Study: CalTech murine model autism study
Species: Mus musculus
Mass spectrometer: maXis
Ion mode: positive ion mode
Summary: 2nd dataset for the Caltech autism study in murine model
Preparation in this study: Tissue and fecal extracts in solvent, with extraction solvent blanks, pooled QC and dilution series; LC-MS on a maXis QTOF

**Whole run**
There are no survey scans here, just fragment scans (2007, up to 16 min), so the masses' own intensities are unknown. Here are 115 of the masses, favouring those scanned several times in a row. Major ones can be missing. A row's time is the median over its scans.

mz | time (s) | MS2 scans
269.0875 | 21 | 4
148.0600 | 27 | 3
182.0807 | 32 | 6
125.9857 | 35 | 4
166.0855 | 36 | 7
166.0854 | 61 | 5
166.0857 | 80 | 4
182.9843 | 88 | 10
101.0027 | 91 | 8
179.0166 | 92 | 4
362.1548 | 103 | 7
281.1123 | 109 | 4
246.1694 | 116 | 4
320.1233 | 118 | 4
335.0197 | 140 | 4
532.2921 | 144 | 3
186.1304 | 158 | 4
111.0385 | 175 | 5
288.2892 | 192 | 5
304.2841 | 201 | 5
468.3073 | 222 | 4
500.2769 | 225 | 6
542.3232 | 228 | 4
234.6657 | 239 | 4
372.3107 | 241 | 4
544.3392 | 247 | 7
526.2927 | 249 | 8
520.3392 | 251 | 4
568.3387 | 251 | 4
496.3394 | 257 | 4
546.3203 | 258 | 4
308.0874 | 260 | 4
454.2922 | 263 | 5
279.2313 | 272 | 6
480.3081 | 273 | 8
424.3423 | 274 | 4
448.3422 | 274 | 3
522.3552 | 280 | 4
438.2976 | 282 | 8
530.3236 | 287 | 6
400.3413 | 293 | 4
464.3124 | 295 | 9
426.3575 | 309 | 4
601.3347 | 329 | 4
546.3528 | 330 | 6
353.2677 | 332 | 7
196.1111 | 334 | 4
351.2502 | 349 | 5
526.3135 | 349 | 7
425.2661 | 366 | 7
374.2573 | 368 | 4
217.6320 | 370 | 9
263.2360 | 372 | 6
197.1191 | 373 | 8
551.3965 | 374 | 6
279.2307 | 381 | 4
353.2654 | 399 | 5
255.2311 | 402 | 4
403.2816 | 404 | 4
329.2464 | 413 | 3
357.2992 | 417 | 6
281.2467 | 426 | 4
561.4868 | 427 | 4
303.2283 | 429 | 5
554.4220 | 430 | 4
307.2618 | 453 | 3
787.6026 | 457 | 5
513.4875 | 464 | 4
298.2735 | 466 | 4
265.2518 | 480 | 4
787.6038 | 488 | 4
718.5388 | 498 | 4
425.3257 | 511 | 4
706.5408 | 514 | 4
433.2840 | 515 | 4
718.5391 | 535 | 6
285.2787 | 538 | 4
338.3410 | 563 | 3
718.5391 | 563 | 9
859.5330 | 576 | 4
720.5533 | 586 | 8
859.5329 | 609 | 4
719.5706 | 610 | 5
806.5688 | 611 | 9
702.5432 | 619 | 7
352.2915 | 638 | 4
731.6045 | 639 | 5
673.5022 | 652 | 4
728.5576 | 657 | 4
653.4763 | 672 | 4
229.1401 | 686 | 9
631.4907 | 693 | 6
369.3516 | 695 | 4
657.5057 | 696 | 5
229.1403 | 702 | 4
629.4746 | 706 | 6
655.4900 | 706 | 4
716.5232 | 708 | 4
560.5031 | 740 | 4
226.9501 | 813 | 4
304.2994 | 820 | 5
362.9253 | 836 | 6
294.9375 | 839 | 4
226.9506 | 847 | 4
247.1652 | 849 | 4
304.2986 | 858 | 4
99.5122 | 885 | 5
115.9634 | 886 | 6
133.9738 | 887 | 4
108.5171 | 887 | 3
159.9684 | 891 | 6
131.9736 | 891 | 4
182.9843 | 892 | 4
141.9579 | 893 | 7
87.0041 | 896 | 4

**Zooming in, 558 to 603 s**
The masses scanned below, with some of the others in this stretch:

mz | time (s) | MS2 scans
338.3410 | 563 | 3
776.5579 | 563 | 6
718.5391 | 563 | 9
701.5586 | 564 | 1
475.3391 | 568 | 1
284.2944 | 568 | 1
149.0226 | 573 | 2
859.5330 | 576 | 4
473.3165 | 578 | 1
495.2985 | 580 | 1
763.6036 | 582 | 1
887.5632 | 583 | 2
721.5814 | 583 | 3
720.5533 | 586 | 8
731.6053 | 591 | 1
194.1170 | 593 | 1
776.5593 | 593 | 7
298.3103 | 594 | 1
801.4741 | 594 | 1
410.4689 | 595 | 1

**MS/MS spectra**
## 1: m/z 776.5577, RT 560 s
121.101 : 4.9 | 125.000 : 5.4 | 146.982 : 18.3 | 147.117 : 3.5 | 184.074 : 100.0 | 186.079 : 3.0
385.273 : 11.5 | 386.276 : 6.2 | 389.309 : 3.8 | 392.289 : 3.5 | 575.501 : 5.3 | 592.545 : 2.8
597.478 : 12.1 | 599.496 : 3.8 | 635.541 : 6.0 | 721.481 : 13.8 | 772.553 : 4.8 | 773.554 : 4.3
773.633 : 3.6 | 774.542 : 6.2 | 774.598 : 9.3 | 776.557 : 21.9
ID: Ion formula probably C45H79NO7P+. Class: Glycerophospholipids.
Peaks:
- m/z 776.557 precursor
- m/z 635.541 C43H71O3+
- m/z 575.501 C37H67O4+
- m/z 125.000 C2H6O4P+
- m/z 121.101 C9H13+

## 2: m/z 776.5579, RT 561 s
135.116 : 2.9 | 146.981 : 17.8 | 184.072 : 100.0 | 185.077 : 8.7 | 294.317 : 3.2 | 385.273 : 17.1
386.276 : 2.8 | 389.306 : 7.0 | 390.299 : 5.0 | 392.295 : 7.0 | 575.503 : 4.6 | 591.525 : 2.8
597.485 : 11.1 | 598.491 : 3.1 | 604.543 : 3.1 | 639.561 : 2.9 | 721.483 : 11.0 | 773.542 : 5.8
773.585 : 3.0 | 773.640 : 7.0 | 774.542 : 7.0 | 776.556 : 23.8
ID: Ion formula probably C45H79NO7P+. Class: Glycerophospholipids.
Peaks:
- m/z 776.556 precursor
- m/z 575.503 C37H67O4+
- m/z 392.295 C27H38NO+
- m/z 390.299 C24H40NO3+
- m/z 389.306 C25H41O3+
- m/z 184.072 C5H15NO4P+

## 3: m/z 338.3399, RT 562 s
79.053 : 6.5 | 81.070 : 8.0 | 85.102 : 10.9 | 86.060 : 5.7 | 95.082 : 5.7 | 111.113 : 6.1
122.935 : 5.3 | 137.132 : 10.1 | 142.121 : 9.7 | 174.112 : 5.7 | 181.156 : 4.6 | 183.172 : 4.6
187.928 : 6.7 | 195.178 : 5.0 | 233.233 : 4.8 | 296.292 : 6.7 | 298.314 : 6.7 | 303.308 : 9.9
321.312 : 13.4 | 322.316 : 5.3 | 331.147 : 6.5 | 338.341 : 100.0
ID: Tentative formulas, best first: C22H44NO+ 0.72. The first would be C22H43NO as [M+H]+. Assuming C22H44NO+: fragment formulas: 321.312 C22H41O+, 142.121 C8H16NO+, 137.132 C10H17+, 86.060 C4H8NO+, 85.102 C6H13+, 81.070 C6H9+, 79.053 C6H7+. Mass differences fit NH3 to 321.312, C3H6 to 296.292.

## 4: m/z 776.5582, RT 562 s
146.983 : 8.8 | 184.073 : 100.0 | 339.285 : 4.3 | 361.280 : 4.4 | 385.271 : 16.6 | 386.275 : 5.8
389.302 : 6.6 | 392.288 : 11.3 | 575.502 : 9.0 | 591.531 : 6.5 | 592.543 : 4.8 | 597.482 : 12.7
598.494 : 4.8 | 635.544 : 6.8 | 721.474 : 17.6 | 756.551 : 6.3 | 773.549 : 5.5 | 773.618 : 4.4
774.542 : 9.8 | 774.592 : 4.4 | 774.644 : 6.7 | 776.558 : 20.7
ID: Ion formula probably C45H79NO7P+. Class: Glycerophospholipids.
Peaks:
- m/z 776.558 precursor
- m/z 591.531 C38H71O4+
- m/z 575.502 C37H67O4+
- m/z 392.288 C20H43NO4P+
- m/z 389.302 C25H41O3+
- m/z 184.073 C5H15NO4P+
- m/z 146.983 C4H4O4P+

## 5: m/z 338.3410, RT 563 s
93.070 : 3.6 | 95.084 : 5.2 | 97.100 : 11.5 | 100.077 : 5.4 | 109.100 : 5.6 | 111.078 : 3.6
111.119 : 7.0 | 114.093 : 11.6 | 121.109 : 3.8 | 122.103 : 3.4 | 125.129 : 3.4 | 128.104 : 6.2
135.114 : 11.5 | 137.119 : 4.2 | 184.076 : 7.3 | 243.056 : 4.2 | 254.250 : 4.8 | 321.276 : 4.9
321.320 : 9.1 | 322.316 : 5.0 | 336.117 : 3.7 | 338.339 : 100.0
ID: By mass alone: 97.100 C7H13+, 93.070 C7H9+.

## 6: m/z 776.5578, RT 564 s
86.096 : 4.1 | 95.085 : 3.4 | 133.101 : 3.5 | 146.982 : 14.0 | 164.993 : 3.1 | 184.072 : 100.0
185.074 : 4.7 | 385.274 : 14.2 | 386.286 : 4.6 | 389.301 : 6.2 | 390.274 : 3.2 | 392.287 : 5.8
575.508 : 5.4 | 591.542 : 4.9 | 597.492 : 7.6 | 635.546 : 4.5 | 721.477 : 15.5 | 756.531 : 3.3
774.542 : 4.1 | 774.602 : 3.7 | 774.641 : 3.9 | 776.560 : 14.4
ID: Ion formula probably C45H79NO7P+. Class: Glycerophospholipids.
Peaks:
- m/z 776.560 precursor
- m/z 184.072 C5H15NO4P+
- m/z 86.096 C5H12N+

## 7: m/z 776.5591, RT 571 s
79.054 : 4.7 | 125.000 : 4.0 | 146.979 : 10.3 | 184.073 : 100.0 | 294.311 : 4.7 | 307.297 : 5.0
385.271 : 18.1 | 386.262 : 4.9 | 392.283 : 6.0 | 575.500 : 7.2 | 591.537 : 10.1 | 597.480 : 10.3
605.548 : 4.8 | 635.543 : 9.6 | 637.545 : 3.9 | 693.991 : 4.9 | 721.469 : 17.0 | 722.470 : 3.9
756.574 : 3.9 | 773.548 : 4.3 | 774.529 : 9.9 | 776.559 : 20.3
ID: Ion formula probably C45H79NO7P+. Class: Glycerophospholipids.
Peaks:
- m/z 776.559 precursor
- m/z 635.543 C43H71O3+
- m/z 605.548 C39H73O4+
- m/z 575.500 C37H67O4+
- m/z 307.297 C21H39O+
- m/z 184.073 C5H15NO4P+
- m/z 79.054 C6H7+

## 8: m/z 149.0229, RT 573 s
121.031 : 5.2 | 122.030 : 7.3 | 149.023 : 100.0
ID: Ion formula probably C8H5O3+. May be an in-source fragment.

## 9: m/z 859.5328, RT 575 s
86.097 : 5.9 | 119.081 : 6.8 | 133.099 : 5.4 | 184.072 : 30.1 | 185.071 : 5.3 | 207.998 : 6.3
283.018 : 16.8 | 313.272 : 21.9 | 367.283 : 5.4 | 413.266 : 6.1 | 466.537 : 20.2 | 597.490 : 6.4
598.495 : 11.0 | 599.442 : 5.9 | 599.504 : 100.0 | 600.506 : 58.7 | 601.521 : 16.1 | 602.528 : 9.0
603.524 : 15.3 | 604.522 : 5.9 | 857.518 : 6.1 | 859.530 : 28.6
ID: By mass alone: 119.081 C4H11N2O2+, 86.097 C5H12N+.

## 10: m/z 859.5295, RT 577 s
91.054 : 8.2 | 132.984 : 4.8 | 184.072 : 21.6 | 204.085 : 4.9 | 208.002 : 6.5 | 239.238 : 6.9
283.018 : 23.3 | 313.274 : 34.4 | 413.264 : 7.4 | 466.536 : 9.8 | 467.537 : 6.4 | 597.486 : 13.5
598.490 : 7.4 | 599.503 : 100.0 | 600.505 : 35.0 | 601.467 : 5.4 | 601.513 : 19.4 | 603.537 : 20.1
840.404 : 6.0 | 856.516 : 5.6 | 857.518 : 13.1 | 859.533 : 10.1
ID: Ion C45H80O13P+, likely [M+H]+ of C45H79O13P; structure open. Class: Glycerophospholipids.
Peaks:
- m/z 859.533 precursor
- m/z 603.537 C39H71O4+
- m/z 601.467 C34H65O8+
- m/z 599.503 C39H67O4+
- m/z 413.264 C19H42O7P+
- m/z 313.274 C19H37O3+
- m/z 239.238 C16H31O+
- m/z 91.054 C7H7+

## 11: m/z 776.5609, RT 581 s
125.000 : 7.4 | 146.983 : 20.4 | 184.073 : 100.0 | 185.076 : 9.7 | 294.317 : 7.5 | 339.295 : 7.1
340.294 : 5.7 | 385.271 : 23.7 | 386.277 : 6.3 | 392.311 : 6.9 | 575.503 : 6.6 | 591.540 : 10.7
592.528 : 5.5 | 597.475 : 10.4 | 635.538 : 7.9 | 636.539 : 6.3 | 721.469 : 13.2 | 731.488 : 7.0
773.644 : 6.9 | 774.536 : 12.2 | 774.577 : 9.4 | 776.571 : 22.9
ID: Ion formula probably C45H79NO7P+. Class: Glycerophospholipids. This scan alone may not settle the call.
Peaks:
- m/z 635.538 C43H71O3+
- m/z 592.528 C37H70NO4+
- m/z 575.503 C37H67O4+
- m/z 294.317 C20H40N+
- m/z 184.073 C5H15NO4P+
- m/z 146.983 C4H4O4P+
- m/z 125.000 C2H6O4P+

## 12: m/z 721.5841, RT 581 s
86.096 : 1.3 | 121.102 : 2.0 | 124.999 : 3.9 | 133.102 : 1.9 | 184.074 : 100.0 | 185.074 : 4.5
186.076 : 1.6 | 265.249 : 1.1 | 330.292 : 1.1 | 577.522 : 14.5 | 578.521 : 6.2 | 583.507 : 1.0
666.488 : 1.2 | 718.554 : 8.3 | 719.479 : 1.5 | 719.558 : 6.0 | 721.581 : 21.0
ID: Ion C39H82N2O7P+, likely [M+H]+ of C39H81N2O7P; structure open. This scan alone may not settle the call.
Peaks:
- m/z 721.581 precursor
- m/z 578.521 C33H73NO4P+
- m/z 184.074 C5H15NO4P+

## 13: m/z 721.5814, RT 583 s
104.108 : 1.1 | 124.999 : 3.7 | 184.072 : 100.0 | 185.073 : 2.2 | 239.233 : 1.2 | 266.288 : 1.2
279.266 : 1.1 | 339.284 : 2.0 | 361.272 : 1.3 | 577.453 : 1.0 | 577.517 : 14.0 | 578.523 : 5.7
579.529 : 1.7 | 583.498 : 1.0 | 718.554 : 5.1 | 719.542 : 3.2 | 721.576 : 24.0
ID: Ion C39H82N2O7P+, likely [M+H]+ of C39H81N2O7P; structure open. This scan alone may not settle the call.
Peaks:
- m/z 721.576 precursor
- m/z 578.523 C33H73NO4P+
- m/z 184.072 C5H15NO4P+

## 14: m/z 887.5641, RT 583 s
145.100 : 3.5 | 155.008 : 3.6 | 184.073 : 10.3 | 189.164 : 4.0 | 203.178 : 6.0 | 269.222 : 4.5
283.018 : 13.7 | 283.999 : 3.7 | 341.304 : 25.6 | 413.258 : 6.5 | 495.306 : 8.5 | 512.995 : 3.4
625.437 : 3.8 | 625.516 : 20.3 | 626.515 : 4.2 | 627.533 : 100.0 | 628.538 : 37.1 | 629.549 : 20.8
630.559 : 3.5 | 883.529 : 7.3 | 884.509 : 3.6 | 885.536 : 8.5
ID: A weak lead: PI 38:4, C47H83O13P, [M+H]+.
Peaks:
- m/z 629.549 C41H73O4+
- m/z 627.533 C41H71O4+
- m/z 495.306 C24H48O8P+
- m/z 341.304 C21H41O3+
- m/z 203.178 C15H23+
- m/z 189.164 C14H21+

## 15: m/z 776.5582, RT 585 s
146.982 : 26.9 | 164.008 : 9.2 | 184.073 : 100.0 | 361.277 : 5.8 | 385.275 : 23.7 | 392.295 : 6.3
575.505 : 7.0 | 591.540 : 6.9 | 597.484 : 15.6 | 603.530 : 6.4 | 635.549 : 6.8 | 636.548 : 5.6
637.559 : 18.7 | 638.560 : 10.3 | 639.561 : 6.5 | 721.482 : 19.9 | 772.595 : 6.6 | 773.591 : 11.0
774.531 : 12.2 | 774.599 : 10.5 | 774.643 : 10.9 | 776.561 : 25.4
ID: Ion C45H79NO7P+, likely [M+H-H2O]+ of C45H80NO8P; structure open.
Peaks:
- m/z 776.561 precursor
- m/z 637.559 C43H73O3+
- m/z 636.548 C39H75NO3P+
- m/z 635.549 C40H76O3P+
- m/z 603.530 C39H71O4+
- m/z 392.295 C27H38NO+
- m/z 184.073 C5H15NO4P+

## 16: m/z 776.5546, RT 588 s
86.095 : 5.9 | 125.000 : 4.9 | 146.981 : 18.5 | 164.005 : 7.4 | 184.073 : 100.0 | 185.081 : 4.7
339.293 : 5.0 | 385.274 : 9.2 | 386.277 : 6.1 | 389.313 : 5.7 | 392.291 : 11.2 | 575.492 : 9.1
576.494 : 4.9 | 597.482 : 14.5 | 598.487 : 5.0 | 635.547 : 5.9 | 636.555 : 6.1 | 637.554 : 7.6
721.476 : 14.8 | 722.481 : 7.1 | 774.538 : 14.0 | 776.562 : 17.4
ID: Ion formula probably C45H79NO7P+.
Peaks:
- m/z 776.562 precursor
- m/z 637.554 C43H73O3+
- m/z 385.274 C25H37O3+
- m/z 185.081 C9H13O4+
- m/z 184.073 C5H15NO4P+
- m/z 125.000 C2H6O4P+
- m/z 86.095 C5H12N+

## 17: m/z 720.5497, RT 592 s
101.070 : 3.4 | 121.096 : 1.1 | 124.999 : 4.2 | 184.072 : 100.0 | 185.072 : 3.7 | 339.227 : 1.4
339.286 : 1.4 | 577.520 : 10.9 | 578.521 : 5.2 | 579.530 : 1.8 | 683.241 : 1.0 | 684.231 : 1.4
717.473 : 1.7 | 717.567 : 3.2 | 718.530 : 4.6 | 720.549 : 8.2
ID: Fragments are those of a phosphatidylcholine. Mass fits PC 31:0, C39H78NO8P, as [M+H]+.
Peaks:
- m/z 720.549 precursor
- m/z 577.520 C37H69O4+
- m/z 184.072 C5H15NO4P+
- m/z 124.999 C2H6O4P+

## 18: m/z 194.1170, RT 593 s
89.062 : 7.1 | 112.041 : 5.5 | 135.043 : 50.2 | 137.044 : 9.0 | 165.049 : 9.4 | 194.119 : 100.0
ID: Composition C11H16NO2+; not identified further.
Peaks:
- m/z 194.119 precursor
- m/z 135.043 C8H7O2+

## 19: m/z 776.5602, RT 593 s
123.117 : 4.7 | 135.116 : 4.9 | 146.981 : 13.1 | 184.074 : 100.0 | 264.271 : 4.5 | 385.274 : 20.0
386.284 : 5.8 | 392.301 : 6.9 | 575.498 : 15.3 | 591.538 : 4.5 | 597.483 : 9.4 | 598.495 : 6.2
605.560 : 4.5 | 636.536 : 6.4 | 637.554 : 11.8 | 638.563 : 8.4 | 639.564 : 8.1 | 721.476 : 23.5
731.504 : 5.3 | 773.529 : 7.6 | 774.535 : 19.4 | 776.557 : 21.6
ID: Ion formula probably C45H79NO7P+.
Peaks:
- m/z 776.557 precursor
- m/z 731.504 C43H72O7P+
- m/z 637.554 C43H73O3+
- m/z 605.560 C43H73O+
- m/z 385.274 C25H37O3+
- m/z 135.116 C10H15+
- m/z 123.117 C9H15+

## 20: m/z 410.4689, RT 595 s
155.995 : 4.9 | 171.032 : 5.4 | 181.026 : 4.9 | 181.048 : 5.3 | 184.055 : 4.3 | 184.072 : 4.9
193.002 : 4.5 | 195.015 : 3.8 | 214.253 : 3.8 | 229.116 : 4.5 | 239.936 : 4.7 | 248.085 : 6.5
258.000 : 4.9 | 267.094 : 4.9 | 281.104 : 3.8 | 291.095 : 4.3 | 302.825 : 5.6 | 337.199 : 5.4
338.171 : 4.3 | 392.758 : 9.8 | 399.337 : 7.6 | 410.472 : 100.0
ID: Unassigned.

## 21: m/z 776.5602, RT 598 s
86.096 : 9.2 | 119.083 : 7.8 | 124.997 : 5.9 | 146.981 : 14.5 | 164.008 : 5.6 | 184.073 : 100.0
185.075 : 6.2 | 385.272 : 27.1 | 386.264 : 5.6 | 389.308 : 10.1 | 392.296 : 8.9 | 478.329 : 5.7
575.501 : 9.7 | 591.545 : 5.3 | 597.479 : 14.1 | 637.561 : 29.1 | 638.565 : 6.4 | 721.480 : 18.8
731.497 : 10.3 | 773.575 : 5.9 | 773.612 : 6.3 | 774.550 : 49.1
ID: Ion formula probably C45H79NO7P+.
Peaks:
- m/z 731.497 C43H72O7P+
- m/z 575.501 C37H67O4+
- m/z 478.329 C24H49NO6P+
- m/z 392.296 C27H38NO+
- m/z 386.264 C17H41NO6P+
- m/z 184.073 C5H15NO4P+
- m/z 86.096 C5H12N+

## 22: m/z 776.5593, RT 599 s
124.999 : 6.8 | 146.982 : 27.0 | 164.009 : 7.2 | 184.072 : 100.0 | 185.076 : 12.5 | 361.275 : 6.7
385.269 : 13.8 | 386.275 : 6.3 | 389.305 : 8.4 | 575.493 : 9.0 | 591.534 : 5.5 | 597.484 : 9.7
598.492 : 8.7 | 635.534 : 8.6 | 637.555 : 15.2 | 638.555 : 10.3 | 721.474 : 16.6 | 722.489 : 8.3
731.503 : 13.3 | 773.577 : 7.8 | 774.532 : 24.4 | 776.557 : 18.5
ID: Ion formula probably C45H79NO7P+. Class: Glycerophospholipids. This scan alone may not settle the call.
Peaks:
- m/z 776.557 precursor
- m/z 731.503 C43H72O7P+
- m/z 637.555 C43H73O3+
- m/z 591.534 C38H71O4+
- m/z 389.305 C25H41O3+
- m/z 385.269 C18H42O6P+
- m/z 184.072 C5H15NO4P+
- m/z 124.999 C2H6O4P+

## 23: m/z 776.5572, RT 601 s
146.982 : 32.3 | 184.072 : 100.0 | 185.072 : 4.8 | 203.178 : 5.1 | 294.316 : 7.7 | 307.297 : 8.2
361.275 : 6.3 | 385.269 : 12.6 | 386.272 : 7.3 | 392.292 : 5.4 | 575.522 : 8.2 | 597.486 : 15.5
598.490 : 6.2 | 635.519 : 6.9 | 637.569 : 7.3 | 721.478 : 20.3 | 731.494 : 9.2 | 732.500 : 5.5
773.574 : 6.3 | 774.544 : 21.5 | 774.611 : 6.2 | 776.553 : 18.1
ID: Ion C45H79NO7P+, likely [M+H]+ of C45H78NO7P; structure open. Class: Glycerophospholipids. This scan alone may not settle the call.
Peaks:
- m/z 776.553 precursor
- m/z 732.500 C42H71NO7P+
- m/z 731.494 C43H72O7P+
- m/z 385.269 C18H42O6P+
- m/z 361.275 C23H37O3+
- m/z 307.297 C21H39O+
- m/z 294.316 C20H40N+
- m/z 203.178 C15H23+
- m/z 184.072 C5H15NO4P+

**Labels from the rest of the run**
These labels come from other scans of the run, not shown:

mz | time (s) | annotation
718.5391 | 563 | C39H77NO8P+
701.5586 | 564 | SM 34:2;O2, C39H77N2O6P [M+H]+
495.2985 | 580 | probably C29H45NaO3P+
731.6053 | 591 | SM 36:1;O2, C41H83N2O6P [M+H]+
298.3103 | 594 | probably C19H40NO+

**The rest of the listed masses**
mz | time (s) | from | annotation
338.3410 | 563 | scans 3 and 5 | unknown
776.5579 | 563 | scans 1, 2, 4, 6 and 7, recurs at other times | tentatively C45H79NO7P+ (perhaps background, or a peak's tail)
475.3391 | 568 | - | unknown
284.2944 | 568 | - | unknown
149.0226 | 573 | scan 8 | tentatively C8H5O3+
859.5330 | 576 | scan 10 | probably C45H79O13P [M+H]+
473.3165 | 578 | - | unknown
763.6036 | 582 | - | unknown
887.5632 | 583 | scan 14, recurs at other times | tentatively PI 38:4, C47H83O13P [M+H]+ (perhaps background, or a peak's tail)
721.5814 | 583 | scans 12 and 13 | probably C39H81N2O7P [M+H]+
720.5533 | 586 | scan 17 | PC 31:0, C39H78NO8P [M+H]+
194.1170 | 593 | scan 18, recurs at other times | C11H16NO2+ (perhaps background, or a peak's tail)
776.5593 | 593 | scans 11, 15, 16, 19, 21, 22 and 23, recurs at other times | probably C45H80NO8P [M+H-H2O]+ (perhaps background, or a peak's tail)
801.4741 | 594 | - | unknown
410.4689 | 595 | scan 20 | unknown